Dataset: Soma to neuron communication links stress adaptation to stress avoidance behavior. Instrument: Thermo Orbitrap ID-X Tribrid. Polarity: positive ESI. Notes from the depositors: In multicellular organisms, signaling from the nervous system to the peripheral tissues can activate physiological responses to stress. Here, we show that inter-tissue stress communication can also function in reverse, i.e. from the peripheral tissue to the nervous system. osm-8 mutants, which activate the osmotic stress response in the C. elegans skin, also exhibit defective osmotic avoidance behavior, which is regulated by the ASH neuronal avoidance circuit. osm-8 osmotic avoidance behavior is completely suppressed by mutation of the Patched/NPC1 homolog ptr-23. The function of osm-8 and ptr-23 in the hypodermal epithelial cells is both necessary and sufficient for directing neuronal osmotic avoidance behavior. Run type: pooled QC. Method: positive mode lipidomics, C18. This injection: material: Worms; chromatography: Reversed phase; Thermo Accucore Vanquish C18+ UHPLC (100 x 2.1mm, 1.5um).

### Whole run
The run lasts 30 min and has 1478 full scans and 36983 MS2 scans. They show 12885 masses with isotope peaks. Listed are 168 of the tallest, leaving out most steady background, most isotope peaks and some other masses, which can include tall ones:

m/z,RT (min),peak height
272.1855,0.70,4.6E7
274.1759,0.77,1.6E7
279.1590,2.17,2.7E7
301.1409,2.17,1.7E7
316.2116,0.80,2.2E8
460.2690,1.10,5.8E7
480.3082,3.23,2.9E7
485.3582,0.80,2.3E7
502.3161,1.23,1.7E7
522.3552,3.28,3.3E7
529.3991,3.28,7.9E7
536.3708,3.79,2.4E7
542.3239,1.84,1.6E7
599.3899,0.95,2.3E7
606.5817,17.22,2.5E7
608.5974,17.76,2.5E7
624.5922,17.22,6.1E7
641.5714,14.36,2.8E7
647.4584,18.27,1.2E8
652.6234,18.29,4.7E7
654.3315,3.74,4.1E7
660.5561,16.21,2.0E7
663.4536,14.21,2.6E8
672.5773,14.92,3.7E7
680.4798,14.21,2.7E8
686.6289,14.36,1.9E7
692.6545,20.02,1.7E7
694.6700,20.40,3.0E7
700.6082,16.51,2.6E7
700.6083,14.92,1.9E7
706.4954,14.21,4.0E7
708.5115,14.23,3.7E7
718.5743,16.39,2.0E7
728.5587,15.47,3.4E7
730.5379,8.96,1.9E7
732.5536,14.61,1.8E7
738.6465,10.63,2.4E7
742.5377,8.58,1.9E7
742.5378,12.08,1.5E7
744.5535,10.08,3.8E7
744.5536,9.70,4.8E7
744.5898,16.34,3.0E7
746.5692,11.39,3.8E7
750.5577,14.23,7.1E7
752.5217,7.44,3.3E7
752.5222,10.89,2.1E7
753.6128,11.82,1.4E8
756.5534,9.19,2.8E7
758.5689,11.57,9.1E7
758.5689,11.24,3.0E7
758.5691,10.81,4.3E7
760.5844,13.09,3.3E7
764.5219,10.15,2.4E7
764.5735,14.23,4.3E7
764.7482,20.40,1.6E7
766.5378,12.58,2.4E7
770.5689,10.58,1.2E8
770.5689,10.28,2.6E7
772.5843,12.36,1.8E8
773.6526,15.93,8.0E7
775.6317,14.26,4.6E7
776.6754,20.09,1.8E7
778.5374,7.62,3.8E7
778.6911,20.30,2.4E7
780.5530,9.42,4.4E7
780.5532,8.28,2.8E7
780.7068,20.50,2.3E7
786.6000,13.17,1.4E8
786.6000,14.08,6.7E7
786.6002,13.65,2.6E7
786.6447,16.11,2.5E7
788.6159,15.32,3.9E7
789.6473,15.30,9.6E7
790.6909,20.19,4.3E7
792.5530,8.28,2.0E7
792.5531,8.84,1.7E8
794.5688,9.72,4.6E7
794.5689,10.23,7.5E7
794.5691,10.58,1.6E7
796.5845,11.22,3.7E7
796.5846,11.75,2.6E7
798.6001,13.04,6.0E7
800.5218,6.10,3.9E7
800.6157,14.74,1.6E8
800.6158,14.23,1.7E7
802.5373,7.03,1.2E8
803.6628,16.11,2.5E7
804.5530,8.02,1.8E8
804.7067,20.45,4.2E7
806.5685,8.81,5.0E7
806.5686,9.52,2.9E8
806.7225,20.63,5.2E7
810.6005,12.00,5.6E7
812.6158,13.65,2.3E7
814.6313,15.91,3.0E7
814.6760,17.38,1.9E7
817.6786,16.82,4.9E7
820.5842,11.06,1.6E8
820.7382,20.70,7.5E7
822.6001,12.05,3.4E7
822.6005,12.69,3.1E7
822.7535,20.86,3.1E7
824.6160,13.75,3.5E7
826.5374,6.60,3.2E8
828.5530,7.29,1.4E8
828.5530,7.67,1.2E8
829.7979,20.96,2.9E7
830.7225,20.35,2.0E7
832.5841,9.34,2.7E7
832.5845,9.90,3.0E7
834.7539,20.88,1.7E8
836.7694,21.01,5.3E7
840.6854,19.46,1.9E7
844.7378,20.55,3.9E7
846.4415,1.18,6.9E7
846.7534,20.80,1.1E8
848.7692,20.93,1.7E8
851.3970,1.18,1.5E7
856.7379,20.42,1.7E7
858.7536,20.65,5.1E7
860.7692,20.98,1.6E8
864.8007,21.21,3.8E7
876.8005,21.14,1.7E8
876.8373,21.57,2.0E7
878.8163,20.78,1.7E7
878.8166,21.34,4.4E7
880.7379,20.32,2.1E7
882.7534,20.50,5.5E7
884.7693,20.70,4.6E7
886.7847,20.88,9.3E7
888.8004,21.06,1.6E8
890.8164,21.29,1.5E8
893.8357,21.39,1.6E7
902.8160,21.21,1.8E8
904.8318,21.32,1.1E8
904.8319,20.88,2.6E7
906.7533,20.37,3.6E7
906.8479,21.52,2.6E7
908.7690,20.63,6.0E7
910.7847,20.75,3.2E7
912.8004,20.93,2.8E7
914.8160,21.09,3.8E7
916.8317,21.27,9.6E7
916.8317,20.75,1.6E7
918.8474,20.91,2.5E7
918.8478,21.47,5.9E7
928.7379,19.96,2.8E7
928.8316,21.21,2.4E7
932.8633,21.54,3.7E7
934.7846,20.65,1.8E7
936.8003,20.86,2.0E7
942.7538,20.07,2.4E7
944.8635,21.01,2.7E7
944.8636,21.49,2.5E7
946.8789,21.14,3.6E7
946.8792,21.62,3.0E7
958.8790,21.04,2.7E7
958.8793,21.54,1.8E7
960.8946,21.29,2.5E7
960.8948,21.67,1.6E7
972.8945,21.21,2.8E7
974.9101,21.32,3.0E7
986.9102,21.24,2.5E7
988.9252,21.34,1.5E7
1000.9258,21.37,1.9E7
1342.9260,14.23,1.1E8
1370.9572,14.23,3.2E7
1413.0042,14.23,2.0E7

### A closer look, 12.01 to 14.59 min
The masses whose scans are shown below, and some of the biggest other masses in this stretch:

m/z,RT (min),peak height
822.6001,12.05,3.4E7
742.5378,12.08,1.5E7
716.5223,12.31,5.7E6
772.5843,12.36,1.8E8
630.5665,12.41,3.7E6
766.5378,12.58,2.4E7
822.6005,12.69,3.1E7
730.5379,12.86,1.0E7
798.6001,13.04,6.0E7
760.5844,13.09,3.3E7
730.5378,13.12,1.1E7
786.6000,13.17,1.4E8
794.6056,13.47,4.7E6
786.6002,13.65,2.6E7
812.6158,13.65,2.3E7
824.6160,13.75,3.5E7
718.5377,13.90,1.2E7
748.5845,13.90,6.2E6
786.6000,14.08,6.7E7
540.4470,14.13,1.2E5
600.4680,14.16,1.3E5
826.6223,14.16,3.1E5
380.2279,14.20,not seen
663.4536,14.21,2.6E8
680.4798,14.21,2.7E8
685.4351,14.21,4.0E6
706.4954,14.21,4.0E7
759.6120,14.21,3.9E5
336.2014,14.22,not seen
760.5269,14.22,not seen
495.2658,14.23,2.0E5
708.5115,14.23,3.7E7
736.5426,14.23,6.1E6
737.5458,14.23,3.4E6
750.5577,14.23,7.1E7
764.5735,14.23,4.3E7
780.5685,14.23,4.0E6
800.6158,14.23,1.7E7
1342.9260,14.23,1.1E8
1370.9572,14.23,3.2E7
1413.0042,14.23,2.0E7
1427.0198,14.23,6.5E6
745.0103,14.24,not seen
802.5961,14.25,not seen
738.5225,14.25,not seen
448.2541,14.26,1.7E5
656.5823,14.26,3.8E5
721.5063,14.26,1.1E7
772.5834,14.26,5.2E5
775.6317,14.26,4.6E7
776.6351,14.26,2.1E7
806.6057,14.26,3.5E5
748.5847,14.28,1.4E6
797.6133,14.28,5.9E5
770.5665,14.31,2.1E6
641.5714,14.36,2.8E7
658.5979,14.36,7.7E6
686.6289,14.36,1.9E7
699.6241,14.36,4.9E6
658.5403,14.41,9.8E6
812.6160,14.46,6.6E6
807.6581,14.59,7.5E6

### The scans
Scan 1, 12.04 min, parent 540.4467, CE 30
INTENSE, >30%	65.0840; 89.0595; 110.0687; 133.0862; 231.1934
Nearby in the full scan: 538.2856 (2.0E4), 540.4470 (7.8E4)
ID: Tentative composition C28H62NO8+. Confidence 0.62.
Ranked candidates for C28H58O8 [M+NH4]+:
CCCCCCCCCCCCCCOCCOCCOCCOCCOCCOCCOCCO (28%)
not listed (72%)

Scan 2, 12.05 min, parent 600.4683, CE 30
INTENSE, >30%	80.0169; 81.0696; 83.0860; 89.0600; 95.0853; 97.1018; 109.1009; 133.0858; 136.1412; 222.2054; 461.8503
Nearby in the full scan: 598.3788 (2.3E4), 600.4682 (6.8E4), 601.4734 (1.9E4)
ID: Likely Polidocanol, CCCCCCCCCCCCOCCOCCOCCOCCOCCOCCOCCOCCOCCO or a close isomer (C30H62O10, [M+NH4]+). Confidence 0.77.
Assigned peaks:
m/z 81.0696 C6H9+
m/z 83.0860 C6H11+
m/z 89.0600 C4H9O2+
m/z 95.0853 C7H11+
m/z 97.1018 C7H13+
m/z 109.1009 C8H13+
m/z 133.0858 C6H13O3+
Ranked candidates for C30H62O10 [M+NH4]+:
Polidocanol, CCCCCCCCCCCCOCCOCCOCCOCCOCCOCCOCCOCCOCCO (47%)
not listed (53%)

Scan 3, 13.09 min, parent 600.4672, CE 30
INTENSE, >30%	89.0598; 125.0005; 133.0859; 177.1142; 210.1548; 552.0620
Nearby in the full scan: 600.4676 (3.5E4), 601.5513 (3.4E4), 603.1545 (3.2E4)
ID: Composition C30H66NO10+; not identified further. Confidence 0.99.
Assigned peaks:
m/z 89.0598 C4H9O2+
m/z 133.0859 C6H13O3+
m/z 177.1142 C11H15NO+•

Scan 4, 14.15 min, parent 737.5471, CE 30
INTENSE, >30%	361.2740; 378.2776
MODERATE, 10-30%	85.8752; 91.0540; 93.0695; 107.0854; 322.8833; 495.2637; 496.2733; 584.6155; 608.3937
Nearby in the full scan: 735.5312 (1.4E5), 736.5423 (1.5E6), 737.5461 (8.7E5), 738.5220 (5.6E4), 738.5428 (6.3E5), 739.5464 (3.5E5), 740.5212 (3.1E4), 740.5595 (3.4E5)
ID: Small ions: 107.0854 C8H11+, 93.0695 C7H9+, 91.0540 C7H7+. No confident formula. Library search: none.

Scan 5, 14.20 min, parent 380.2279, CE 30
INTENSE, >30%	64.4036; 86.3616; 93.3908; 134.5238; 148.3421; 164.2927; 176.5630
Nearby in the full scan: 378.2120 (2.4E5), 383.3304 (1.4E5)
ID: Tentative composition C17H34NO8+. Another ion of the same compound would help confirm this. Much of the strong signal is not assigned to this ion.

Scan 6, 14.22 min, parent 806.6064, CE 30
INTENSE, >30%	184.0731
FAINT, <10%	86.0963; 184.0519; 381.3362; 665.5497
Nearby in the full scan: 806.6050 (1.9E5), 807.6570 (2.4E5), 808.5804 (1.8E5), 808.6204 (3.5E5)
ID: Composition C47H85NO7P+; not identified further. Confidence 0.97. Likely class: Glycerophospholipids.
Assigned peaks:
m/z 184.0731 C5H15NO4P+
m/z 665.5497 C44H73O4+

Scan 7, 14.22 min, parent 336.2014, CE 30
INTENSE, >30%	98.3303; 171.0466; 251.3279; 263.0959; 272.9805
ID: Tentative composition C15H30NO7+. Another ion of the same compound would help confirm this. Much of the strong signal is not assigned to this ion.

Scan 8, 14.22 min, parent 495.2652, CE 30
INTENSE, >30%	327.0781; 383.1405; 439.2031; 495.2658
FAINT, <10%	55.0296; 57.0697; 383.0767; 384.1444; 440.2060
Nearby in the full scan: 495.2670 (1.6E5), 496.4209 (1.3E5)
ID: Composition C30H40O4P+; not identified further. Confidence 1.00. Likely class: Organic phosphoric acids and derivatives. Possibly formed in the source.
Assigned peaks:
m/z 57.0697 C4H9+
m/z 327.0781 C18H16O4P+
m/z 383.1405 C22H24O4P+
m/z 439.2031 C26H32O4P+ (loss of C4H8)
m/z 495.2658 C30H40O4P+ (precursor)

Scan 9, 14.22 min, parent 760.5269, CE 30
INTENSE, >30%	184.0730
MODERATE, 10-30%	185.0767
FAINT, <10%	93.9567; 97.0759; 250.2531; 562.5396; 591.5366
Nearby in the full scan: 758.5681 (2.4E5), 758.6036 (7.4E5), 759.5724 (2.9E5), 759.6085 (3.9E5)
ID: [M+H]+ of PC O-36:8, C44H74NO7P (rule-based lipid annotation). Sum composition; the individual chains are not resolved.
Assigned peaks:
m/z 184.0730 C5H15NO4P+

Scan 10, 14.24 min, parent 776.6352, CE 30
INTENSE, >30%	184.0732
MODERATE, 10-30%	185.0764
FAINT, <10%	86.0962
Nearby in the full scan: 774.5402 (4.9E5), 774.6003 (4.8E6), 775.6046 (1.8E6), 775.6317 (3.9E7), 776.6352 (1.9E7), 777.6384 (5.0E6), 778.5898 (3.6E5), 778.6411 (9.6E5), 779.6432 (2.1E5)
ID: Probably SM 38:1;O3, C43H88N2O7P, as [M]+. The selected precursor is its M+1 isotope peak. Confidence 0.79.

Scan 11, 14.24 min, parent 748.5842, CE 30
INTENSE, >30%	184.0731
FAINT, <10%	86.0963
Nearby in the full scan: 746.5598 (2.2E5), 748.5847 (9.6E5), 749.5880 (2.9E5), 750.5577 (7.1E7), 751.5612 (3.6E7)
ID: PC 33:0, C41H82NO8P, [M+H]+; phosphatidylcholine by its class-specific fragments.
Assigned peaks:
m/z 86.0963 C5H12N+
m/z 184.0731 C5H15NO4P+

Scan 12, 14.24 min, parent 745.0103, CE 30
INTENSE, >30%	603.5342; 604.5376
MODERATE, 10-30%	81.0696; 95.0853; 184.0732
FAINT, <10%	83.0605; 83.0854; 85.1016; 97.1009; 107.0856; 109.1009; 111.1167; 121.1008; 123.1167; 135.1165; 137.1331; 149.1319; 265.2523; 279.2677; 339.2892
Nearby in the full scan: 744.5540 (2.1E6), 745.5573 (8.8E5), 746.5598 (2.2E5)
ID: Small ions: 121.1008 C9H13+, 109.1009 C8H13+, 97.1009 C7H13+, 95.0853 C7H11+, 83.0854 C6H11+, 81.0696 C6H9+. No confident formula. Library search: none.

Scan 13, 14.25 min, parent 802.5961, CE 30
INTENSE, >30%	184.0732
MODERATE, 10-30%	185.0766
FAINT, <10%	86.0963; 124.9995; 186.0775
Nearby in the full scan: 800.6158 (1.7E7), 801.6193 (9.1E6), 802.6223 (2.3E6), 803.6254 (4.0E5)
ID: Probably PC 36:2;O, C44H84NO9P, as [M+H]+. Confidence 0.80.
Assigned peaks:
m/z 86.0963 C5H12N+
m/z 184.0732 C5H15NO4P+

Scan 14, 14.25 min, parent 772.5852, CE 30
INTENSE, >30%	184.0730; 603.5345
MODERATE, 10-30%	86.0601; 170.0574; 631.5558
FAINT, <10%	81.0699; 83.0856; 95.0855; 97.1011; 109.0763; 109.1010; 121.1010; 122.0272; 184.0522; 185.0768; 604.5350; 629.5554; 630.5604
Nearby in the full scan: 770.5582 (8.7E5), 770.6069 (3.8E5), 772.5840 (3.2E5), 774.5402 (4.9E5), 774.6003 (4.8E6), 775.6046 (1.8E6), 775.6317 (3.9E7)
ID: Composition C43H83NO8P+; not identified further. Confidence 0.98. Likely class: Glycerophospholipids.
Assigned peaks:
m/z 81.0699 C6H9+
m/z 86.0601 C4H8NO+
m/z 95.0855 C7H11+
m/z 97.1011 C7H13+
m/z 109.1010 C8H13+
m/z 170.0574 C4H13NO4P+
m/z 184.0730 C5H15NO4P+
m/z 603.5345 C39H71O4+

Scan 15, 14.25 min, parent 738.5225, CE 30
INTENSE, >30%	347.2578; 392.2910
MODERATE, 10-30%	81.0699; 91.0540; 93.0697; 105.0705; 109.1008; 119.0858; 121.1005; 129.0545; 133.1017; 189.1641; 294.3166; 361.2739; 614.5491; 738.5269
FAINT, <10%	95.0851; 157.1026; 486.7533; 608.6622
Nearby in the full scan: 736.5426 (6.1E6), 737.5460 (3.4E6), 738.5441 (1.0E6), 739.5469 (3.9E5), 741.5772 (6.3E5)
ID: Small ions: 129.0545 C6H9O3+, 119.0858 C9H11+, 109.1008 C8H13+, 95.0851 C7H11+, 93.0697 C7H9+, 91.0540 C7H7+, 81.0699 C6H9+. No confident formula. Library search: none.

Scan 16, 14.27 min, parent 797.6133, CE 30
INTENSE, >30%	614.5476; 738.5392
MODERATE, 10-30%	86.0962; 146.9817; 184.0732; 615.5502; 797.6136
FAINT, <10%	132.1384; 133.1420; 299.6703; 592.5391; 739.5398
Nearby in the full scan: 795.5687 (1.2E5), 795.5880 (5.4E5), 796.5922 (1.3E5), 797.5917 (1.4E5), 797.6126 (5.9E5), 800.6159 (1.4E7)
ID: Ion C43H87N2NaO7P+, likely [M+Na]+ of C43H87N2O7P; structure open. Confidence 0.96.
Assigned peaks:
m/z 86.0962 C5H12N+
m/z 132.1384 C7H18NO+
m/z 146.9817 C2H5NaO4P+
m/z 614.5476 C38H73NNaO3+
m/z 738.5392 C40H78NNaO7P+ (loss of C3H9N)
m/z 797.6136 C43H87N2NaO7P+ (precursor)

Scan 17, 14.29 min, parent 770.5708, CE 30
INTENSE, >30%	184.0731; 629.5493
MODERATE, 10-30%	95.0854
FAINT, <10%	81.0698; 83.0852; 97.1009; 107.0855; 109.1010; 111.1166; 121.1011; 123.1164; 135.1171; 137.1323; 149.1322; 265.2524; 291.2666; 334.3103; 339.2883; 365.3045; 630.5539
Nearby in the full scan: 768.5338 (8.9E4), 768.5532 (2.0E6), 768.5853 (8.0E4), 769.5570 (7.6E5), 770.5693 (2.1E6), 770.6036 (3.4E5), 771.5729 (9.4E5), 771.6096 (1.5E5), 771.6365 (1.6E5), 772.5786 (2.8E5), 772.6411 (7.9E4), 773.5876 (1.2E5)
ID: Composition C43H81NO8P+; not identified further. Confidence 1.00. Likely class: Glycerophospholipids.
Assigned peaks:
m/z 81.0698 C6H9+
m/z 83.0852 C6H11+
m/z 95.0854 C7H11+
m/z 97.1009 C7H13+
m/z 109.1010 C8H13+
m/z 121.1011 C9H13+
m/z 123.1164 C9H15+
m/z 184.0731 C5H15NO4P+
m/z 265.2524 C18H33O+
m/z 629.5493 C41H73O4+

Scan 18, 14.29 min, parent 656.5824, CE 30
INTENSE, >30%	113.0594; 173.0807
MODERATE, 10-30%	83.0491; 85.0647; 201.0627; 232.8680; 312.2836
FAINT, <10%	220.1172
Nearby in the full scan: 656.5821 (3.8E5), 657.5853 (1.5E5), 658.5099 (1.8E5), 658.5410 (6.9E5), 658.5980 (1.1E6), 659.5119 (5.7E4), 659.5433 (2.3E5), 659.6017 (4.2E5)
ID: Ion C39H78NO6+, likely [M+NH4]+ of C39H74O6; structure open. Confidence 0.77.
Assigned peaks:
m/z 83.0491 C5H7O+
m/z 85.0647 C5H9O+
m/z 113.0594 C6H9O2+
m/z 173.0807 C8H13O4+
m/z 220.1172 C9H18NO5+

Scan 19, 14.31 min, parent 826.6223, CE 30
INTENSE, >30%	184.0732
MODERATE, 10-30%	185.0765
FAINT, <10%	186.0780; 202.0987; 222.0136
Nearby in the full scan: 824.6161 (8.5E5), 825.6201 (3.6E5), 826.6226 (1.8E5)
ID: Tentative composition C47H87NO8P+.

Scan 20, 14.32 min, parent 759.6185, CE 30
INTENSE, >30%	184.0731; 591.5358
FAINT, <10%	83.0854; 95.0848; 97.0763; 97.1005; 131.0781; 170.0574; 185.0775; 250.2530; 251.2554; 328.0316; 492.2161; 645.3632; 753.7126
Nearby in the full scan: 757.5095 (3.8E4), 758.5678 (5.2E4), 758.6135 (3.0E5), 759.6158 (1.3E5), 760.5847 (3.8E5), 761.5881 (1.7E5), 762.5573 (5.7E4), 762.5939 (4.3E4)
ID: Small ions: 97.1005 C7H13+, 97.0763 C5H9N2+. No confident formula. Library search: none.

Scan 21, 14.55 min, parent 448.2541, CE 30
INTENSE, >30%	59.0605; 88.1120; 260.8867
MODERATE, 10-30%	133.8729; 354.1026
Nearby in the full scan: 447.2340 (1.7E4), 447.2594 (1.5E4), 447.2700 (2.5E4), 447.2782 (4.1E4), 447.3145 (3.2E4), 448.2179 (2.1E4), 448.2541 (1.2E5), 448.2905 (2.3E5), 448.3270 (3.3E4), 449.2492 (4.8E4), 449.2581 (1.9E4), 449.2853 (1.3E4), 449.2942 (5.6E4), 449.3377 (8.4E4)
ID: Small ions: 88.1120 C5H14N+, 59.0605 C2H7N2+. No confident formula. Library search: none. The spectrum may be mixed.

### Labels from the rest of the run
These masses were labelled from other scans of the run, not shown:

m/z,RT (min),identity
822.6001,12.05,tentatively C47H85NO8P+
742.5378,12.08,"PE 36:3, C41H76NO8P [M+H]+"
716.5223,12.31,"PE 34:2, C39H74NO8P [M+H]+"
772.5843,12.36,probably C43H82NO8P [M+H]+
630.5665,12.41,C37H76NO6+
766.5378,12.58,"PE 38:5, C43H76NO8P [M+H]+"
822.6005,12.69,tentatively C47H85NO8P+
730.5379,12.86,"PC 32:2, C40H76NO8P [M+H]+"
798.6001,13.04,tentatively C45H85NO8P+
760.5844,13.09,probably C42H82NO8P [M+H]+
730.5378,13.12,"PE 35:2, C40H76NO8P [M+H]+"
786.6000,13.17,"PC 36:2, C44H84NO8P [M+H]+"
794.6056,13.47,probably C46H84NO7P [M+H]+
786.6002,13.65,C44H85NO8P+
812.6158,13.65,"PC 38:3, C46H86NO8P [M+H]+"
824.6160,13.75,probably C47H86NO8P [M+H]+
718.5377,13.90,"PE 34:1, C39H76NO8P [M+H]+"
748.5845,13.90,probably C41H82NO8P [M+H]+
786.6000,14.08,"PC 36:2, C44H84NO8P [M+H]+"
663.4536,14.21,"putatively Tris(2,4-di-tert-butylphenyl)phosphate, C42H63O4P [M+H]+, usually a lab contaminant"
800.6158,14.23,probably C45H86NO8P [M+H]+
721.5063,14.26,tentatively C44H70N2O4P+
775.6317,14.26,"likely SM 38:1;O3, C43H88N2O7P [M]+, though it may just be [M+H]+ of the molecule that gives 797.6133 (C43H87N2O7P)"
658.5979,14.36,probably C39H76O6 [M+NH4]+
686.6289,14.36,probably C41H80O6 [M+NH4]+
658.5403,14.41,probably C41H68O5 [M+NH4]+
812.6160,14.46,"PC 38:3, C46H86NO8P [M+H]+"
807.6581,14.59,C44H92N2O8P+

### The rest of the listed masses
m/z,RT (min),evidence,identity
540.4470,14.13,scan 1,tentatively C28H62NO8+
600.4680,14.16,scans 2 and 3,"likely Polidocanol or an isomer, C30H62O10 [M+NH4]+, usually a lab contaminant"
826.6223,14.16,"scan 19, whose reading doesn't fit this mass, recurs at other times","not assigned (perhaps background, or a peak's tail)"
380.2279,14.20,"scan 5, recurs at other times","tentatively C17H34NO8+ (the spectrum may be mixed) (not in the survey scan, so doubtful) (perhaps background, or a peak's tail)"
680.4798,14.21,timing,"probably [M+NH4]+ of the molecule that gives 663.4536 (putatively Tris(2,4-di-tert-butylphenyl)phosphate), usually a lab contaminant"
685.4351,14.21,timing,"probably [M+Na]+ of the molecule that gives 663.4536 (putatively Tris(2,4-di-tert-butylphenyl)phosphate), usually a lab contaminant"
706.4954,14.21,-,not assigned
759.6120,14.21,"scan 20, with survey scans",probably an isotope peak of 758.6074
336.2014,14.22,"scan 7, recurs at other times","tentatively C15H30NO7+ (the spectrum may be mixed) (not in the survey scan, so doubtful) (perhaps background, or a peak's tail)"
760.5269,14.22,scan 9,"PC O-36:8, C44H74NO7P [M+H]+ (not in the survey scan, so doubtful)"
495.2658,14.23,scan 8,C30H40O4P+
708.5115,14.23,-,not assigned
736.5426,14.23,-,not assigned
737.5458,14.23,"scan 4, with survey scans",probably an isotope peak of 736.5426
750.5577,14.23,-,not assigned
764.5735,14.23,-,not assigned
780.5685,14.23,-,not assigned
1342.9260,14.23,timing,"probably [2M+NH4]+ of the molecule that gives 663.4536 (putatively Tris(2,4-di-tert-butylphenyl)phosphate), usually a lab contaminant"
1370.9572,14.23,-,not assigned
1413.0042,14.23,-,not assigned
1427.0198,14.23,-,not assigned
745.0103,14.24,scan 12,not assigned
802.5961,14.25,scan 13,"likely PC 36:2;O, C44H84NO9P [M+H]+ (not in the survey scan, so doubtful)"
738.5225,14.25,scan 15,not assigned
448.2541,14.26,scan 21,not assigned
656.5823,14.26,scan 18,probably C39H74O6 [M+NH4]+
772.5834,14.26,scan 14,C43H83NO8P+
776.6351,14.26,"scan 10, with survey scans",probably an isotope peak of 775.6317
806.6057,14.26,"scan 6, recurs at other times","C47H85NO7P+ (perhaps background, or a peak's tail)"
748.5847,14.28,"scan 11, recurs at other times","PC 33:0, C41H82NO8P [M+H]+ (perhaps background, or a peak's tail)"
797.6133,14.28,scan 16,probably C43H87N2O7P [M+Na]+
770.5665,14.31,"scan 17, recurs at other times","C43H81NO8P+ (perhaps background, or a peak's tail)"
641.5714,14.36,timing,probably [M+H]+ of the molecule that gives 658.5979 (C39H76O6)
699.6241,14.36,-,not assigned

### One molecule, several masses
- At 14.21 min, 4 masses probably come from one molecule, putatively Tris(2,4-di-tert-butylphenyl)phosphate (C42H63O4P), usually a lab contaminant: 663.4536 [M+H]+, 685.4351 [M+Na]+, 680.4798 [M+NH4]+ and 1342.9260 [2M+NH4]+.
- At 14.36 min, 2 masses probably come from one molecule, C39H76O6: 658.5979 [M+NH4]+ and 641.5714 [M+H]+.